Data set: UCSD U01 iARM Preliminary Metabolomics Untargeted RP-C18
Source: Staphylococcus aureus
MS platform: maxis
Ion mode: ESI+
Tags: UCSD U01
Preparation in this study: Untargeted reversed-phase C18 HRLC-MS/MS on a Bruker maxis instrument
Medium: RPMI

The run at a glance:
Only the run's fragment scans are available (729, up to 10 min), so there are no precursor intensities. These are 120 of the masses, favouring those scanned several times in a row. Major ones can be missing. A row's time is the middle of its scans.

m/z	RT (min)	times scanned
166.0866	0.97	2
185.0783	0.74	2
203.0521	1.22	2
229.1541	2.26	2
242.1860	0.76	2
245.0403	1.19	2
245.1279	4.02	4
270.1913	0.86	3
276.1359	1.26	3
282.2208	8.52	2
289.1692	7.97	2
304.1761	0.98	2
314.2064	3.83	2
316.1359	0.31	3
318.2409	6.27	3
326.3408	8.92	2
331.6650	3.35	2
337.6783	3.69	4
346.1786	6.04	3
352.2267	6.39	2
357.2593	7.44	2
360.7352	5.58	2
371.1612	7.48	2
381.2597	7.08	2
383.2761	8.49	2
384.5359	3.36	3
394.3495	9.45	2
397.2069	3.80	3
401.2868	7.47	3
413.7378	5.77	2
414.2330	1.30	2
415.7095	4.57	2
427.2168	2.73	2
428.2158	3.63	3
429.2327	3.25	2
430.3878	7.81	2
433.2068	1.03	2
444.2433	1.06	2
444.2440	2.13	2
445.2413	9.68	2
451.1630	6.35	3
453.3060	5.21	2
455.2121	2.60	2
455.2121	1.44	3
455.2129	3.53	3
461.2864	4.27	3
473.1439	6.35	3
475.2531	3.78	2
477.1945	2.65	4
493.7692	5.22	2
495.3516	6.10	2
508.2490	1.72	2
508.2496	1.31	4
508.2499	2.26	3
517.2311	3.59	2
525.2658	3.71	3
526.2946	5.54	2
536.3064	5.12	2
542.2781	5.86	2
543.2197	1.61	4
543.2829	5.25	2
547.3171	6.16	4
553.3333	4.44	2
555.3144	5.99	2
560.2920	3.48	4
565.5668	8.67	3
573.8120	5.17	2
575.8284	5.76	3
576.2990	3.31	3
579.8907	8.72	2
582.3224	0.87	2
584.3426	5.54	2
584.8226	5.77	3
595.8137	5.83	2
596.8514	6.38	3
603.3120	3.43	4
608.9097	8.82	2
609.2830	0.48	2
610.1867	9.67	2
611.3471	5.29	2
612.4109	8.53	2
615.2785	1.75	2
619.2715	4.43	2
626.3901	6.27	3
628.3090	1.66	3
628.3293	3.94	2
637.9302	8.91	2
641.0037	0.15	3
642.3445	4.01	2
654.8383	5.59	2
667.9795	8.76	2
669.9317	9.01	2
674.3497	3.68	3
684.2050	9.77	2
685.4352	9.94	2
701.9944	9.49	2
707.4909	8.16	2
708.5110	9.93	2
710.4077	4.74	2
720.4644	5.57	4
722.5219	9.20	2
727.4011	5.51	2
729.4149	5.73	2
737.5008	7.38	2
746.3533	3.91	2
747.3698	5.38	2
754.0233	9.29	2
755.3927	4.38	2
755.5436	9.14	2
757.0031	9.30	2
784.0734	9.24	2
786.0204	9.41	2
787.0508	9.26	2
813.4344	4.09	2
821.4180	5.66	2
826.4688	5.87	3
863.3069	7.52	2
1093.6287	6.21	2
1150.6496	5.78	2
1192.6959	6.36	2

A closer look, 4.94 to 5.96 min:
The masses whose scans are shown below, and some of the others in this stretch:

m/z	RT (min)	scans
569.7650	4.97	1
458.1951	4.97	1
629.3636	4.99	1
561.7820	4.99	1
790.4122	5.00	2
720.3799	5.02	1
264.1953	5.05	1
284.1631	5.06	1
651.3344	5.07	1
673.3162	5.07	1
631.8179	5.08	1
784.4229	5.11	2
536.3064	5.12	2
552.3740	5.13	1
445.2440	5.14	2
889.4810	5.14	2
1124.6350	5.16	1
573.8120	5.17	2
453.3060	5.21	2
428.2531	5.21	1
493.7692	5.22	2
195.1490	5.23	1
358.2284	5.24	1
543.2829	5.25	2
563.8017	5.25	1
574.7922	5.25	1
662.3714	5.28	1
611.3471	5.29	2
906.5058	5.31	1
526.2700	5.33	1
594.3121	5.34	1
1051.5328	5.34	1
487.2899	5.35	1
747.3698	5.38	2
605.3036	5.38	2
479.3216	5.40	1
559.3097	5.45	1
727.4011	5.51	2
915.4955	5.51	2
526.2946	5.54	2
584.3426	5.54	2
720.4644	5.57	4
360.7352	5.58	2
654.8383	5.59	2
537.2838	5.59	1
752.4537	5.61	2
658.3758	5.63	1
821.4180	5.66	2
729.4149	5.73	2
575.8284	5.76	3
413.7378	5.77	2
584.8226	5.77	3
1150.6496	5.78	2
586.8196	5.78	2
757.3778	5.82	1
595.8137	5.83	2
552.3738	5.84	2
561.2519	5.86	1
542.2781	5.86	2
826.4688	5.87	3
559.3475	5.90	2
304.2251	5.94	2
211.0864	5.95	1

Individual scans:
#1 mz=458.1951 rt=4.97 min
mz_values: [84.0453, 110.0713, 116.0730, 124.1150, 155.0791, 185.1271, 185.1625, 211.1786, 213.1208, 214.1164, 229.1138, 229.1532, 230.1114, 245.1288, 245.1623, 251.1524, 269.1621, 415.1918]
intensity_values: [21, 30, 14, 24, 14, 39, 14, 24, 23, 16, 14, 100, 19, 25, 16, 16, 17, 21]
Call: Losses from the precursor: HNCO to 415.1918. Small ions: 84.0453 C4H6NO+. Possible markers: 84.0453 (glutamate or glutamine fragment).

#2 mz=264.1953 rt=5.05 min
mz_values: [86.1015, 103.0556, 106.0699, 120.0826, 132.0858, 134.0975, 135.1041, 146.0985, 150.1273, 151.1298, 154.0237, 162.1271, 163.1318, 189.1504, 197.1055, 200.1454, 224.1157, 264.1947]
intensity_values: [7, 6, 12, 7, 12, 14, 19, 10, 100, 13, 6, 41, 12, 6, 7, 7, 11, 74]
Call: C16H26NO2+; most likely C16H25NO2 as [M+H]+. No structure assigned. Estimated probability 0.81.
Peak assignments:
- 103.0556 = C8H7+ (loss of C8H19NO2)
- 120.0826 = C8H10N+ (loss of C8H16O2)
- 134.0975 = C9H12N+ (loss of C7H14O2)
- 146.0985 = C10H12N+ (loss of C6H14O2)
- 150.1273 = C10H16N+ (loss of C6H10O2)
- 162.1271 = C11H16N+ (loss of C5H10O2)
- 200.1454 = C14H18N+
- 264.1947 = C16H26NO2+ precursor
Structure candidates for C16H25NO2 [M+H]+, most likely first:
- 2-[(2,6-diethylanilino)methyl]-3-methylbutanoic acid, CCc1cccc(CC)c1NCC(C(=O)O)C(C)C: 0.05
- N-(4-butan-2-ylphenyl)-2,2-dimethyl-1,3-dioxan-5-amine, CCC(C)c1ccc(NC2COC(C)(C)OC2)cc1: 0.04
- 2-[(2-tert-butylanilino)methyl]-3-methylbutanoic acid, CC(C)C(CNc1ccccc1C(C)(C)C)C(=O)O: 0.03
- something else: 0.88

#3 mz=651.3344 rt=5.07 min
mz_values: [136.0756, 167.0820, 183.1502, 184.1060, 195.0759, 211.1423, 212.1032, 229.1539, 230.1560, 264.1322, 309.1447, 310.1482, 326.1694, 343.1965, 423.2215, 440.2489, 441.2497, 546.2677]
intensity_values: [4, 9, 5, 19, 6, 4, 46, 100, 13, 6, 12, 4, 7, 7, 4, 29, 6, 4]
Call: C30H47N6O10+; most likely C30H46N6O10 as [M+H]+. No structure assigned. Estimated probability 0.94.
Peak assignments:
- 167.0820 = C8H11N2O2+
- 183.1502 = C10H19N2O+
- 195.0759 = C9H11N2O3+
- 212.1032 = C9H14N3O3+
- 229.1539 = C11H21N2O3+

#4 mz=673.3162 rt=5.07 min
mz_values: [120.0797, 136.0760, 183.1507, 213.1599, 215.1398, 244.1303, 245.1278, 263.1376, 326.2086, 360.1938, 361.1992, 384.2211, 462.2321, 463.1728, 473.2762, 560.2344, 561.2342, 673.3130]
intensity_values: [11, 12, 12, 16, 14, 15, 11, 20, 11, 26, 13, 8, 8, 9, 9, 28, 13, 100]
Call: Elutes with scan 3, and the two masses fit one molecule, C30H46N6O10, as [M+H]+ there and [M+Na]+ here. So this ion is probably C30H46N6NaO10+.
Peak assignments:
- 136.0760 = C8H10NO+
- 183.1507 = C10H19N2O+
- 673.3130 = C30H46N6NaO10+ precursor

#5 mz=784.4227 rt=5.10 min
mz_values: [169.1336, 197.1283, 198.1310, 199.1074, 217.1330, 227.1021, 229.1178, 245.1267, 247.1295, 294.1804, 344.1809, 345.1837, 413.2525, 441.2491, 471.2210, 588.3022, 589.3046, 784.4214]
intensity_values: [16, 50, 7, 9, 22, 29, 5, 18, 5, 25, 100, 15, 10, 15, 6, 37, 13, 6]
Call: C39H58N7O10+; most likely C39H57N7O10 as [M+H]+. No structure assigned. Estimated probability 0.98. Likely class: Carboxylic acids and derivatives.
Peak assignments:
- 169.1336 = C9H17N2O+
- 197.1283 = C10H17N2O2+
- 199.1074 = C9H15N2O3+
- 784.4214 = C39H58N7O10+ precursor
Structure candidates for C39H57N7O10 [M+H]+, most likely first:
- CC(C)C(NC(=O)C(CCC(=O)O)NC(=O)C1CCCN1C(=O)C(Cc1ccccc1)NC(=O)C1CCCN1C(=O)C(NC(=O)C1CCCN1)C(C)C)C(=O)O (in silico): 0.07
- CC(C)C(N)C(=O)N1CCCC1C(=O)N1CCCC1C(=O)NC(Cc1ccccc1)C(=O)N1CCCC1C(=O)NC(CCC(=O)O)C(=O)NC(C(=O)O)C(C)C (in silico): 0.04
- something else: 0.89

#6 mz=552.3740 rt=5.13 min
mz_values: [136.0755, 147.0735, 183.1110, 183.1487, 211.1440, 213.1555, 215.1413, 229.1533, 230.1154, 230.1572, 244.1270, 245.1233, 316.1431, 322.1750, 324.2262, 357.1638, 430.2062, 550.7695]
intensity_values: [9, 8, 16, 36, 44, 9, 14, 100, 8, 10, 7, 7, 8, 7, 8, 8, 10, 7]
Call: Best ion formula, uncertain: C28H50N5O6+. Estimated probability 0.58.
Peak assignments:
- 136.0755 = C8H10NO+
- 183.1110 = C4H15N4O4+
- 183.1487 = C10H19N2O+
- 211.1440 = C11H19N2O2+
- 215.1413 = C10H19N2O3+
- 229.1533 = C11H21N2O3+
- 230.1154 = C9H16N3O4+
- 244.1270 = C5H18N5O6+
- 245.1233 = C9H17N4O4+
Structure candidates for C28H49N5O6 [M+H]+, most likely first:
- CCC(C)C(N)C(=O)N1CCCC1C(=O)NC(C(=O)N1CCCC1C(=O)NC(C(=O)O)C(C)CC)C(C)CC (in silico): 0.13
- something else: 0.87

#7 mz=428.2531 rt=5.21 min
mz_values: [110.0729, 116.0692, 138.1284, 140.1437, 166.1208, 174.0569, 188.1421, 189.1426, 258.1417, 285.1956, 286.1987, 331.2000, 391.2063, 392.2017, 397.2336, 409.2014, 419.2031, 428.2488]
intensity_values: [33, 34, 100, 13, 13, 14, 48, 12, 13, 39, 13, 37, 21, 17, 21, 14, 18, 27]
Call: Best ion formula, uncertain: C24H34N3O4+. Estimated probability 0.89. Likely class: Carboxylic acids and derivatives. A better scan would help confirm this.
Peak assignments:
- 116.0692 = C5H10NO2+
- 138.1284 = C9H16N+
- 140.1437 = C9H18N+
- 166.1208 = C5H16N3O3+
- 174.0569 = C10H8NO2+
- 285.1956 = C18H25N2O+ (loss of C6H9NO3)
- 331.2000 = C19H27N2O3+ (loss of C5H7NO)

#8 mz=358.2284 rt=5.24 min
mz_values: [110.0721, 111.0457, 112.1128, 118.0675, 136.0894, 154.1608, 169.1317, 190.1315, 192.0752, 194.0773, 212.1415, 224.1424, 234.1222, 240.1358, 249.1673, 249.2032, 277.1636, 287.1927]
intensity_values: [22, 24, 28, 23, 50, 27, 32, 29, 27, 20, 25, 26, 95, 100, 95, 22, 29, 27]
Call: Small ions: 154.1608 C10H20N+, 112.1128 C7H14N+.

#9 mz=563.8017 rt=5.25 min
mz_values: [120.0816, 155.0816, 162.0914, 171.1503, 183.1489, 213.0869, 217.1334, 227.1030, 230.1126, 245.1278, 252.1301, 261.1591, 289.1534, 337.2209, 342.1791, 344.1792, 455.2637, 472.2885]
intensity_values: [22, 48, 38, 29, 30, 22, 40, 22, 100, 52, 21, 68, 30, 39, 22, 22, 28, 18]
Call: Small ions: 120.0816 C8H10N+. Possible markers: 120.0816 (phenylalanine immonium).

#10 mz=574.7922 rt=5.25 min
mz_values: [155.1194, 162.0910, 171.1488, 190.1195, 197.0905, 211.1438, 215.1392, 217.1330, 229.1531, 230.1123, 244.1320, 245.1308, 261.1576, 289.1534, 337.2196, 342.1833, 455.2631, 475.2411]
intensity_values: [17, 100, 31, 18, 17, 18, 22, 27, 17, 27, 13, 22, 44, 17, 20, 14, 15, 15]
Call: No confident match or formula.

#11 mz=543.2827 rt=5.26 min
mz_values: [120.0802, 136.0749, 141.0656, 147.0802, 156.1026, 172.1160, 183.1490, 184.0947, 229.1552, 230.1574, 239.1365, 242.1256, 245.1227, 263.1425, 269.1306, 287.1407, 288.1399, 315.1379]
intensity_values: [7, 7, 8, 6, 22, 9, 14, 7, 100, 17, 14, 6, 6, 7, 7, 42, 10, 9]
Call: Best ion formula, uncertain: C25H43N4O7S+. Estimated probability 0.71.
Peak assignments:
- 120.0802 = C8H10N+
- 141.0656 = C6H9N2O2+
- 147.0802 = C10H11O+
- 156.1026 = C8H14NO2+
- 172.1160 = C9H18NS+
- 183.1490 = C10H19N2O+
- 184.0947 = C4H14N3O5+
- 229.1552 = C11H21N2O3+
- 239.1365 = C7H19N4O5+
- 242.1256 = C8H20NO7+

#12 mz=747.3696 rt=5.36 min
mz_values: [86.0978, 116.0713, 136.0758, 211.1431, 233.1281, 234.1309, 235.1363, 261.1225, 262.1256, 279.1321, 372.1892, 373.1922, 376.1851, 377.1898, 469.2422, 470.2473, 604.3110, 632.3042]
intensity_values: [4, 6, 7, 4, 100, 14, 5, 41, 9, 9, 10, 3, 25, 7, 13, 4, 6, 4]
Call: C39H51N6O9+; most likely C39H50N6O9 as [M+H]+. No structure assigned. Estimated probability 0.96. Likely class: Polypeptides.
Peak assignments:
- 116.0713 = C5H10NO2+
- 136.0758 = C8H10NO+
- 233.1281 = C13H17N2O2+

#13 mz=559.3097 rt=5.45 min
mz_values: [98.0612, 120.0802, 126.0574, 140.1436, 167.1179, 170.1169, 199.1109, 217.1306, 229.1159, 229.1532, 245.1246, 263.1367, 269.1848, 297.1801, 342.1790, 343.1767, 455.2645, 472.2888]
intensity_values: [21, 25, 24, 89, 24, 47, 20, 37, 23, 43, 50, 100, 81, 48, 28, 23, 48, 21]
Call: Small ions: 140.1436 C9H18N+.

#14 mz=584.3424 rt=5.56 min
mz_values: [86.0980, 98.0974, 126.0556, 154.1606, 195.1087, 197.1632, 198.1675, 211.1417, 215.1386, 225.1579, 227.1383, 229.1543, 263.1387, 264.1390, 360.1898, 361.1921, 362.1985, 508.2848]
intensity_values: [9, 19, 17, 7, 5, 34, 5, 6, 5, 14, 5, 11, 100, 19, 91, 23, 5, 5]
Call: C31H46N5O6+; most likely C31H45N5O6 as [M+H]+. No structure assigned. Estimated probability 0.92. Likely class: Polypeptides.
Peak assignments:
- 86.0980 = C5H12N+
- 98.0974 = C6H12N+
- 126.0556 = C6H8NO2+
- 154.1606 = C10H20N+
- 195.1087 = C5H15N4O4+
- 211.1417 = C6H19N4O4+
- 215.1386 = C10H19N2O3+
- 225.1579 = C7H21N4O4+
- 229.1543 = C11H21N2O3+
- 508.2848 = C29H38N3O5+ (loss of C2H8N2O)

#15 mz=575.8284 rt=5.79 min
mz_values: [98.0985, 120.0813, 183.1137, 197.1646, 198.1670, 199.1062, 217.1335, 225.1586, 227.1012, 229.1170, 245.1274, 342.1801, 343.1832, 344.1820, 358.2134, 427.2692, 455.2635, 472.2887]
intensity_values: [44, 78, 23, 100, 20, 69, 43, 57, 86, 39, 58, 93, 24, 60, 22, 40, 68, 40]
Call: Small ions: 98.0985 C6H12N+.

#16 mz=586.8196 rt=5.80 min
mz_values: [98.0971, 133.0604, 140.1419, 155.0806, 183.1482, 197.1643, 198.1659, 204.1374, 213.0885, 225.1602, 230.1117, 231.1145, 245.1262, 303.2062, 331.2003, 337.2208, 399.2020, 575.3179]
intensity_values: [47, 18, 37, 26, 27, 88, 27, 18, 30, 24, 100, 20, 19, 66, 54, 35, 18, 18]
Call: Small ions: 98.0971 C6H12N+.

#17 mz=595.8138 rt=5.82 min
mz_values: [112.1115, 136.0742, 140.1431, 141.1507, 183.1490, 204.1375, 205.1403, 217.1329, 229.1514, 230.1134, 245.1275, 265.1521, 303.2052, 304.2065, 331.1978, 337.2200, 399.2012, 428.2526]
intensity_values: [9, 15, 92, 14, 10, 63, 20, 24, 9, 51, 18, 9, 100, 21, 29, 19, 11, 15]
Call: Small ions: 140.1431 C9H18N+, 112.1115 C7H14N+.

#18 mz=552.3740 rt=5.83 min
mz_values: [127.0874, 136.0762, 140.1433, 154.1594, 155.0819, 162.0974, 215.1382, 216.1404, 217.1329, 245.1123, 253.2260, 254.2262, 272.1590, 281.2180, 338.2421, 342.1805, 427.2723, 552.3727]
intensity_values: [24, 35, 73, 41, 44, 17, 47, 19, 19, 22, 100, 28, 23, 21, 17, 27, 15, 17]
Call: Small ions: 154.1594 C10H20N+, 140.1433 C9H18N+.

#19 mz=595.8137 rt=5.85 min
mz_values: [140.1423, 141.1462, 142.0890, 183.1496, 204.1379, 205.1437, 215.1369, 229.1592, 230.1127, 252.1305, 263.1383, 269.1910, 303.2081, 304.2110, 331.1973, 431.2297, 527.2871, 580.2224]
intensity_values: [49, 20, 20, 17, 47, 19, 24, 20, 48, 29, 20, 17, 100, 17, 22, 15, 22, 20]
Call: Small ions: 140.1423 C9H18N+.

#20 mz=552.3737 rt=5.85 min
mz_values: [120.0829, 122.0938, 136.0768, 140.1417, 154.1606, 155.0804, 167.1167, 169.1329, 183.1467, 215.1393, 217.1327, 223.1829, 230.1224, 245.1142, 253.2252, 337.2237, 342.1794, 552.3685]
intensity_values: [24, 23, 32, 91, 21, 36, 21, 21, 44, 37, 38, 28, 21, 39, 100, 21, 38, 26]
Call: Small ions: 154.1606 C10H20N+.

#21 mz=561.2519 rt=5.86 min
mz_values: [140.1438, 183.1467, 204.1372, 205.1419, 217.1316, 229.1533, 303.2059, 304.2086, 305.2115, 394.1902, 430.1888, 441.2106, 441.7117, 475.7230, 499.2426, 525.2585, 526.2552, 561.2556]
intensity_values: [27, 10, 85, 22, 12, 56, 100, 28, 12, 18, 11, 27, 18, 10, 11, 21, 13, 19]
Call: Small ions: 140.1438 C9H18N+.

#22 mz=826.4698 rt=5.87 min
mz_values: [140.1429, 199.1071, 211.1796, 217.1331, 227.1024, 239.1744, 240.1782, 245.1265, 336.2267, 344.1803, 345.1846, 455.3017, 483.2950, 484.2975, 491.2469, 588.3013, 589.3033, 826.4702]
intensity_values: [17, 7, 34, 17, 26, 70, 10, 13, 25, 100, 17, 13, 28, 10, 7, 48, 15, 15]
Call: C42H64N7O10+; most likely C42H63N7O10 as [M+H]+. No structure assigned. Estimated probability 0.82. Likely class: Carboxylic acids and derivatives.
Peak assignments:
- 140.1429 = C9H18N+
- 217.1331 = C13H17N2O+
- 826.4702 = C42H64N7O10+ precursor

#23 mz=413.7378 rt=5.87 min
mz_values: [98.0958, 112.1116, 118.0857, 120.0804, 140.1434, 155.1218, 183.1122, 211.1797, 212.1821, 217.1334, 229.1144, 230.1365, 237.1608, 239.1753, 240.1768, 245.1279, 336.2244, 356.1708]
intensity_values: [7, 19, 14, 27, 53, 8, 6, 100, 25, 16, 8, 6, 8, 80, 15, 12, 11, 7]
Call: Small ions: 140.1434 C9H18N+, 118.0857 C5H12NO2+, 112.1116 C7H14N+, 98.0958 C6H12N+.

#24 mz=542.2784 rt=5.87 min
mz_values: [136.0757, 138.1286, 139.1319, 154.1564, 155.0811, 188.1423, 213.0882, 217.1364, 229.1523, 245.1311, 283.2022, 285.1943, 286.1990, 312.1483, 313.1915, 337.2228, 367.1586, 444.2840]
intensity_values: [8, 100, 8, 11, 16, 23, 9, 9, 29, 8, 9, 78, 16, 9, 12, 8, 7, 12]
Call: Small ions: 138.1286 C9H16N+.

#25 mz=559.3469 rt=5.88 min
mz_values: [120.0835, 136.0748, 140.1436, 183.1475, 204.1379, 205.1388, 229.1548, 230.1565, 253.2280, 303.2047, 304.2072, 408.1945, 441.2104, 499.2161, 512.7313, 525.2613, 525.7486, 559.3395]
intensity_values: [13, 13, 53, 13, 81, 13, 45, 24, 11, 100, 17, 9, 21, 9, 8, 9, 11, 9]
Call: Best ion formula, uncertain: C30H47N4O6+. Estimated probability 0.51.
Peak assignments:
- 140.1436 = C9H18N+
- 204.1379 = C13H18NO+
- 229.1548 = C11H21N2O3+
- 230.1565 = C15H20NO+
- 253.2280 = C15H29N2O+

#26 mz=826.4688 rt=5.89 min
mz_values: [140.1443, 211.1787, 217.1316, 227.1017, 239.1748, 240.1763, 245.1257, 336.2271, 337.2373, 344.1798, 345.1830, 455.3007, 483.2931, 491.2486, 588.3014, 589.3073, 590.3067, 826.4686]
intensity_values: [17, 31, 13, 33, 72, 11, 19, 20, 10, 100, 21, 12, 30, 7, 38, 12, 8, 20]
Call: C42H64N7O10+; most likely C42H63N7O10 as [M+H]+. No structure assigned. Estimated probability 0.82. Likely class: Carboxylic acids and derivatives.
Peak assignments:
- 140.1443 = C9H18N+
- 217.1316 = C8H17N4O3+
- 245.1257 = C9H17N4O4+
- 826.4686 = C42H64N7O10+ precursor

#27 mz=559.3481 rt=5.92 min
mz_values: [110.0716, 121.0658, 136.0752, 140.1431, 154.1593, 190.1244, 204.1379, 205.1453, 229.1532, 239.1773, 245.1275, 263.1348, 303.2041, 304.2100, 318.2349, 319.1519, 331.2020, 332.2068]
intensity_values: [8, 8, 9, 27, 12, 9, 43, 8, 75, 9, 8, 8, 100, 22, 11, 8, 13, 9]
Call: Small ions: 154.1593 C10H20N+, 140.1431 C9H18N+.

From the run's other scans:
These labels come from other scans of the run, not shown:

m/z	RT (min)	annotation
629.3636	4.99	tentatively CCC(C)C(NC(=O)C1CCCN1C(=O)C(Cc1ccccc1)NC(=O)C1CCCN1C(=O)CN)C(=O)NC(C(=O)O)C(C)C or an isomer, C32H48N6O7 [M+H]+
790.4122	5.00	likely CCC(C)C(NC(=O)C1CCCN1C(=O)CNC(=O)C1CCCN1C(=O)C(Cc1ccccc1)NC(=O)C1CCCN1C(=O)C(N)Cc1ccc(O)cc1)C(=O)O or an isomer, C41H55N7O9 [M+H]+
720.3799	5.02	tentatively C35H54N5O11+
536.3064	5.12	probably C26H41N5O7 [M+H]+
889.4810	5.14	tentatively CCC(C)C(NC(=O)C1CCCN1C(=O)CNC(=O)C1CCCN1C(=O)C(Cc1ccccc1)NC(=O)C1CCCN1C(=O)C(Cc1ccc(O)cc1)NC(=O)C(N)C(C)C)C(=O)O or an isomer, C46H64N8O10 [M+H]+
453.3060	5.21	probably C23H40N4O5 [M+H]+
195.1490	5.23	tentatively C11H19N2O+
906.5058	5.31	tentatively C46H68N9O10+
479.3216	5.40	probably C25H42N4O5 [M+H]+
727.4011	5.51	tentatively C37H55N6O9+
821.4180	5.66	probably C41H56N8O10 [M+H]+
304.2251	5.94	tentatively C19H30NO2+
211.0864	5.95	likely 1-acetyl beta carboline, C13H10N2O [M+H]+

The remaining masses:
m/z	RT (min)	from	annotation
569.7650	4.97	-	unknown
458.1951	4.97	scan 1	unknown
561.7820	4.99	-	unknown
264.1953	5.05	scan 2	probably C16H25NO2 [M+H]+
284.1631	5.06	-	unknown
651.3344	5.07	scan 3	probably C30H46N6O10 [M+H]+
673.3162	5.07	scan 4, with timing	probably [M+Na]+ of the molecule that gives 651.3344 (C30H46N6O10)
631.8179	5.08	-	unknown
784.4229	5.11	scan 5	probably C39H57N7O10 [M+H]+
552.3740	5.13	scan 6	tentatively C28H50N5O6+
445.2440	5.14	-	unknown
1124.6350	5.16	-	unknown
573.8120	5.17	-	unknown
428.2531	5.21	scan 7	tentatively C24H34N3O4+
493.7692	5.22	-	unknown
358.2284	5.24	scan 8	unknown
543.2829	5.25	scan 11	tentatively C25H43N4O7S+
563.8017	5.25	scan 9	unknown
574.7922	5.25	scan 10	unknown
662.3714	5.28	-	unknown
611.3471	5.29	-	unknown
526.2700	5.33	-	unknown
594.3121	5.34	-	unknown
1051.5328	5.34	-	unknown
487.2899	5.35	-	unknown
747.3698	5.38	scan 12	probably C39H50N6O9 [M+H]+
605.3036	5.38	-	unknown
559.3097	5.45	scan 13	unknown
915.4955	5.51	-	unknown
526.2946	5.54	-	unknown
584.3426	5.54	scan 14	probably C31H45N5O6 [M+H]+
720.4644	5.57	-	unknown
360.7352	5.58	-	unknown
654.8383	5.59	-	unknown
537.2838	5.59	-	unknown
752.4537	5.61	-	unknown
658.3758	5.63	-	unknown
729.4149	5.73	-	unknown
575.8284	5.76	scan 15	unknown
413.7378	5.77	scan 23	unknown
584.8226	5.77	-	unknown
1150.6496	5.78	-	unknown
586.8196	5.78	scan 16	unknown
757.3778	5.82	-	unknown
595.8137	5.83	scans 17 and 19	unknown
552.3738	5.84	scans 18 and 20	unknown
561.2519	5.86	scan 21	unknown
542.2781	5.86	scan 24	unknown
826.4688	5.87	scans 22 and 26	probably C42H63N7O10 [M+H]+
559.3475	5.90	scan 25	tentatively C30H47N4O6+

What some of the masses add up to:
- At 5.07 min, 2 masses probably come from one molecule, C30H46N6O10: 651.3344 [M+H]+ and 673.3162 [M+Na]+.